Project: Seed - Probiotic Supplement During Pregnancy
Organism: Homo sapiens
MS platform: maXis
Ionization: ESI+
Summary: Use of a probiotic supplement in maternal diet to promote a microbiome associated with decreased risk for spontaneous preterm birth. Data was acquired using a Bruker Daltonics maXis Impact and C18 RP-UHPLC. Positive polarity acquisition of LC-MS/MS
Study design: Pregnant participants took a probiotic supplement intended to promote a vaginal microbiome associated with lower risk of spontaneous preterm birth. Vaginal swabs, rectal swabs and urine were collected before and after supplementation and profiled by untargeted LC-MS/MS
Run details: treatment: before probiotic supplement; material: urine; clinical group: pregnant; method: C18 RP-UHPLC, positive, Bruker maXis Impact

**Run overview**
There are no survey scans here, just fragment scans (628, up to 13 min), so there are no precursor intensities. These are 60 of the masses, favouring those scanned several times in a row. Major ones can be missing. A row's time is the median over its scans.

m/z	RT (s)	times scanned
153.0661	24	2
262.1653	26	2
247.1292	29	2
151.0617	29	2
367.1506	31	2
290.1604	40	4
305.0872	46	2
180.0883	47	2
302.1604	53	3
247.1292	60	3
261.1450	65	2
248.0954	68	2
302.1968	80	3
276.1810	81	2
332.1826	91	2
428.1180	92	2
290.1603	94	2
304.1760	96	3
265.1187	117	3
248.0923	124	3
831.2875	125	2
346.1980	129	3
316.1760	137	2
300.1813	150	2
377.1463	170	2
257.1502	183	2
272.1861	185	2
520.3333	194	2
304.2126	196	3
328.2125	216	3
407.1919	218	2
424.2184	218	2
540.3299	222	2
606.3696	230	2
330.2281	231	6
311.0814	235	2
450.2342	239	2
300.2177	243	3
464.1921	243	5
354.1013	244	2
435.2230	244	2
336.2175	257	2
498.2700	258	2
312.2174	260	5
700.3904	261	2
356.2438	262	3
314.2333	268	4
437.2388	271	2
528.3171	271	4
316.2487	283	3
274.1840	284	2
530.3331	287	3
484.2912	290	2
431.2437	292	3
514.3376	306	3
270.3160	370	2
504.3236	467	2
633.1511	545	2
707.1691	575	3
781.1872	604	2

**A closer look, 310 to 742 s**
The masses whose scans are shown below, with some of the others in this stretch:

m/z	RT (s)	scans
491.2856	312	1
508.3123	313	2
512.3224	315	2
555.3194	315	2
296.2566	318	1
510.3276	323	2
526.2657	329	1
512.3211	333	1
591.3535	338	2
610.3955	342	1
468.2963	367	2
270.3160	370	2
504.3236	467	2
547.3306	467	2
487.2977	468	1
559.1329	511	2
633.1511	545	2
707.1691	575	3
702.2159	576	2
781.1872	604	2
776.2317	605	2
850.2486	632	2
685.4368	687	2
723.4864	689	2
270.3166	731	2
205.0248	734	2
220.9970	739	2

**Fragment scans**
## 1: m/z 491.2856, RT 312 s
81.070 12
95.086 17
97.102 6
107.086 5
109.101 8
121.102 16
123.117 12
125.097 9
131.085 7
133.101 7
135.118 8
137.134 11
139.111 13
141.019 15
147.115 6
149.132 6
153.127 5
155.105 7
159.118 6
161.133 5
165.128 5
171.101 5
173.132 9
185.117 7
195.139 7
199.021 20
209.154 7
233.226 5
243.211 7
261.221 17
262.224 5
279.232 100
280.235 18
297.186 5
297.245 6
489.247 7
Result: Likely formula C24H42O10 ([M+H]+, ion C24H43O10+). Class: Fatty Acyls.
Fragment ions:
  279.232 C18H31O2+
  261.221 C18H29O+
  243.211 C18H27+
  233.226 C17H29+
  209.154 C13H21O2+
  195.139 C12H19O2+
  185.117 C10H17O3+
  173.132 C13H17+
  171.101 C9H15O3+
  165.128 C11H17O+
  161.133 C12H17+
  159.118 C12H15+
  153.127 C10H17O+
  149.132 C11H17+
  141.019 C6H5O4+
  139.111 C9H15O+
  135.118 C10H15+
  133.101 C10H13+
  131.085 C10H11+
  123.117 C9H15+
  121.102 C9H13+
  109.101 C8H13+
  107.086 C8H11+
  97.102 C7H13+
  95.086 C7H11+
  81.070 C6H9+
Structure candidates for C24H42O10 [M+H]+, most likely first:
  12-Hydroxy-13-O-glucuronoside-octadec-9Z-enoate, CCCCCC(O)C(CC=CCCCCCCCC(=O)O)OC1OC(C(=O)O)C(O)C(O)C1O 0.10
  12-O-Glucuronoside-13-hydroxyoctadec-9Z-enoate, CCCCCC(OC1OC(C(=O)O)C(O)C(O)C1O)C(O)CC=CCCCCCCCC(=O)O 0.10
  9-Hydroxy-10-O-glucuronoside-12Z-octadecenoate, CCCCCC=CCC(OC1OC(C(=O)O)C(O)C(O)C1O)C(O)CCCCCCCC(=O)O 0.09
  10-Hydroxy-octadec-12Z-enoate-9-glucuronide, CCCCCC=CCC(O)C(CCCCCCCC(=O)O)OC1OC(C(=O)O)C(O)C(O)C1O 0.04
  other 0.67

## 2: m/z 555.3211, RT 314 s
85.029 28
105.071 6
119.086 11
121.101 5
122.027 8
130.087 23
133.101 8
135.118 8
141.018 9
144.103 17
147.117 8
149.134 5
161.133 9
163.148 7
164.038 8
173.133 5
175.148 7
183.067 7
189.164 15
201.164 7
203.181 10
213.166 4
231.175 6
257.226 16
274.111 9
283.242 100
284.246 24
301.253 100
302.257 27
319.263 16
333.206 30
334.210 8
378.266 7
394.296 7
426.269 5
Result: Low-mass fragments fit 161.133 C12H17+, 147.117 C11H15+, 144.103 C7H14NO2+, 141.018 C6H5O4+, 130.087 C6H12NO2+, 119.086 C9H11+, 85.029 C4H5O2+. No confident formula. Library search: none.

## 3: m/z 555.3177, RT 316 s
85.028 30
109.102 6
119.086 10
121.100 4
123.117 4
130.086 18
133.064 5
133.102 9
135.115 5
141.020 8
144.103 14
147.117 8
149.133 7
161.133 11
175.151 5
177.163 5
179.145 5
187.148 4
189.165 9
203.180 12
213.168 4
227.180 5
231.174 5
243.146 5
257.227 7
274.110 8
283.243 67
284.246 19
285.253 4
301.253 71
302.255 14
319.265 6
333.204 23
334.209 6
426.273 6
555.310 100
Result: Low-mass fragments fit 161.133 C12H17+, 149.133 C11H17+, 147.117 C11H15+, 133.102 C10H13+, 123.117 C9H15+, 119.086 C9H11+, 85.028 C4H5O2+. No confident formula. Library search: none.

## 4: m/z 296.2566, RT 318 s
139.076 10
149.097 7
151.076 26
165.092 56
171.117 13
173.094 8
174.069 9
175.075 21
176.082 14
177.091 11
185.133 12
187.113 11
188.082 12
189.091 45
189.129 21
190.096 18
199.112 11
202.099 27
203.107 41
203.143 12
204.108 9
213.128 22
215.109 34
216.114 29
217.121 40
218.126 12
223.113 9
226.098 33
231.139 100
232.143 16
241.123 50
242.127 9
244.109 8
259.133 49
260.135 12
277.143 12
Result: Tentative composition C16H35NNaO2+. This ion alone may not settle the call. Much of the strong signal is not assigned to this ion.

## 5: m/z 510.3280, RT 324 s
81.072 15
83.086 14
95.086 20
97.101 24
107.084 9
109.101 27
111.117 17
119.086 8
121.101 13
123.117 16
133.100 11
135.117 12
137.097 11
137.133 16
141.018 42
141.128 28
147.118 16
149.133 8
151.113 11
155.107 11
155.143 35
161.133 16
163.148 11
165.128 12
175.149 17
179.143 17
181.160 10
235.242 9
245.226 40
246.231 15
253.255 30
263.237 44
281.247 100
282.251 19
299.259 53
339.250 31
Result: Likely formula C24H44O10 ([M+NH4]+, ion C24H48NO10+).
Fragment ions:
  299.259 C18H35O3+
  281.247 C18H33O2+
  263.237 C18H31O+
  245.226 C18H29+
  235.242 C17H31+
  179.143 C12H19O+
  175.149 C13H19+
  165.128 C11H17O+
  163.148 C12H19+
  161.133 C12H17+
  155.143 C10H19O+
  155.107 C9H15O2+
  151.113 C10H15O+
  149.133 C11H17+
  147.118 C11H15+
  141.128 C9H17O+
  141.018 C6H5O4+
  137.133 C10H17+
  137.097 C9H13O+
  135.117 C10H15+
  123.117 C9H15+
  121.101 C9H13+
  119.086 C9H11+
  111.117 C8H15+
  109.101 C8H13+
  97.101 C7H13+
  95.086 C7H11+
  83.086 C6H11+

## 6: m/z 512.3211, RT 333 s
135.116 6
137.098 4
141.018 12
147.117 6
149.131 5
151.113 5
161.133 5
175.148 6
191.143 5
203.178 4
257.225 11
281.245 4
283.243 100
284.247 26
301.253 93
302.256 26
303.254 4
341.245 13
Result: Likely formula C27H42O8 ([M+NH4]+, ion C27H46NO8+). This scan alone may not settle the call.
Fragment ions:
  301.253 C21H33O+
  283.243 C21H31+
  191.143 C13H19O+
  175.148 C13H19+
  161.133 C12H17+
  151.113 C10H15O+
  147.117 C11H15+
  141.018 C6H5O4+
Structure candidates for C27H42O8 [M+NH4]+, most likely first:
  CC(=O)C1CCC2C3CCC4CC(OC5OC(C(=O)O)C(O)C(O)C5O)CCC4(C)C3CCC12C (in silico) 0.14
  other 0.86

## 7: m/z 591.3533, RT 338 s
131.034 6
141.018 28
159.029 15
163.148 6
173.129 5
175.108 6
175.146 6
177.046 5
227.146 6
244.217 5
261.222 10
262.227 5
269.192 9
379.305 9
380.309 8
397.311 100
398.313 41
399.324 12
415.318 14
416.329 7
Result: Tentative composition C33H51O9+. Class: Steroids and steroid derivatives.
Fragment ions:
  397.311 C27H41O2+ loss of C6H10O7
  261.222 C18H29O+
  163.148 C12H19+
  159.029 C6H7O5+
  141.018 C6H5O4+
  131.034 C5H7O4+

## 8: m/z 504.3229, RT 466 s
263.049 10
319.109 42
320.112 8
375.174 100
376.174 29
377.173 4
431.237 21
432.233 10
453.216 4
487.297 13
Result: Tentative composition C29H47NO4P+.

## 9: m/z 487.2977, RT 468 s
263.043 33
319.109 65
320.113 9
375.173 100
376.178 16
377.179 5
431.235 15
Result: [M+H]+ of C29H43O4P; best candidate, uncertain: CC(C)(C)c1cc2c(c(C(C)(C)C)c1)OP(=O)(O)Oc1c(cc(C(C)(C)C)cc1C(C)(C)C)C2. Class: Organic phosphoric acids and derivatives.
Fragment ions:
  431.235 C25H36O4P+ loss of C4H8
  375.173 C21H28O4P+ loss of C8H16
Structure candidates for C29H43O4P [M+H]+, most likely first:
  CC(C)(C)c1cc2c(c(C(C)(C)C)c1)OP(=O)(O)Oc1c(cc(C(C)(C)C)cc1C(C)(C)C)C2 0.58
  other 0.42

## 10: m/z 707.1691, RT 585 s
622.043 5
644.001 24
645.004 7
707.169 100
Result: Likely siloxane background ion. This scan alone may not settle the call.

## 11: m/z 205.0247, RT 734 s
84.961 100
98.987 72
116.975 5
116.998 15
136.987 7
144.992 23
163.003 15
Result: Likely inorganic or metal-containing ion.

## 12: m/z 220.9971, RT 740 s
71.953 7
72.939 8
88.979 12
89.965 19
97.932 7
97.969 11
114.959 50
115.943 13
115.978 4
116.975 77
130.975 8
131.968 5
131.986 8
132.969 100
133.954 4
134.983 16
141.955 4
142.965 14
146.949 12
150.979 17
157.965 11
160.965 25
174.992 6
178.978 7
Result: Likely inorganic or metal-containing ion.

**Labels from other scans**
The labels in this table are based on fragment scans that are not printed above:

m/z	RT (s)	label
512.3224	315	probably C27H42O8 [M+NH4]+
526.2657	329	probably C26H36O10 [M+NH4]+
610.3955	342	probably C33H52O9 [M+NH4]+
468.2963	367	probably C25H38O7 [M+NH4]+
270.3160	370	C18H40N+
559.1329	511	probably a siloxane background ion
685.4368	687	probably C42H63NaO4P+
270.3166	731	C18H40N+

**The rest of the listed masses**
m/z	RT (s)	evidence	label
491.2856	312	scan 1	probably C24H42O10 [M+H]+
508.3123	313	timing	probably [M+NH4]+ of the molecule that gives 491.2856 (C24H42O10)
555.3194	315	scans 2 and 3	unassigned
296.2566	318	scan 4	tentatively C16H35NNaO2+ (the spectrum may be mixed)
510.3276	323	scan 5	probably C24H44O10 [M+NH4]+
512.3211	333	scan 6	probably C27H42O8 [M+NH4]+
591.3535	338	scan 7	tentatively C33H51O9+
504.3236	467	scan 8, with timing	probably [M+NH4]+ of the molecule that gives 487.2977 (C29H43O4P), usually a lab contaminant
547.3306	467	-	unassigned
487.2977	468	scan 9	tentatively CC(C)(C)c1cc2c(c(C(C)(C)C)c1)OP(=O)(O)Oc1c(cc(C(C)(C)C)cc1C(C)(C)C)C2, C29H43O4P [M+H]+, usually a lab contaminant
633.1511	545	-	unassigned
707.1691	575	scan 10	probably a siloxane background ion
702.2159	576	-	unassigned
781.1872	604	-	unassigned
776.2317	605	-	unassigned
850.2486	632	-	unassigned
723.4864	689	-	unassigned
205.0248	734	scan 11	probably an inorganic or metal-containing ion
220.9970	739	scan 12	probably an inorganic or metal-containing ion

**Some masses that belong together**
- At 312 s, 2 masses probably come from one molecule, C24H42O10: 491.2856 [M+H]+ and 508.3123 [M+NH4]+.
- At 468 s, 2 masses probably come from one molecule, tentatively CC(C)(C)c1cc2c(c(C(C)(C)C)c1)OP(=O)(O)Oc1c(cc(C(C)(C)C)cc1C(C)(C)C)C2 (C29H43O4P), usually a lab contaminant: 487.2977 [M+H]+ and 504.3236 [M+NH4]+.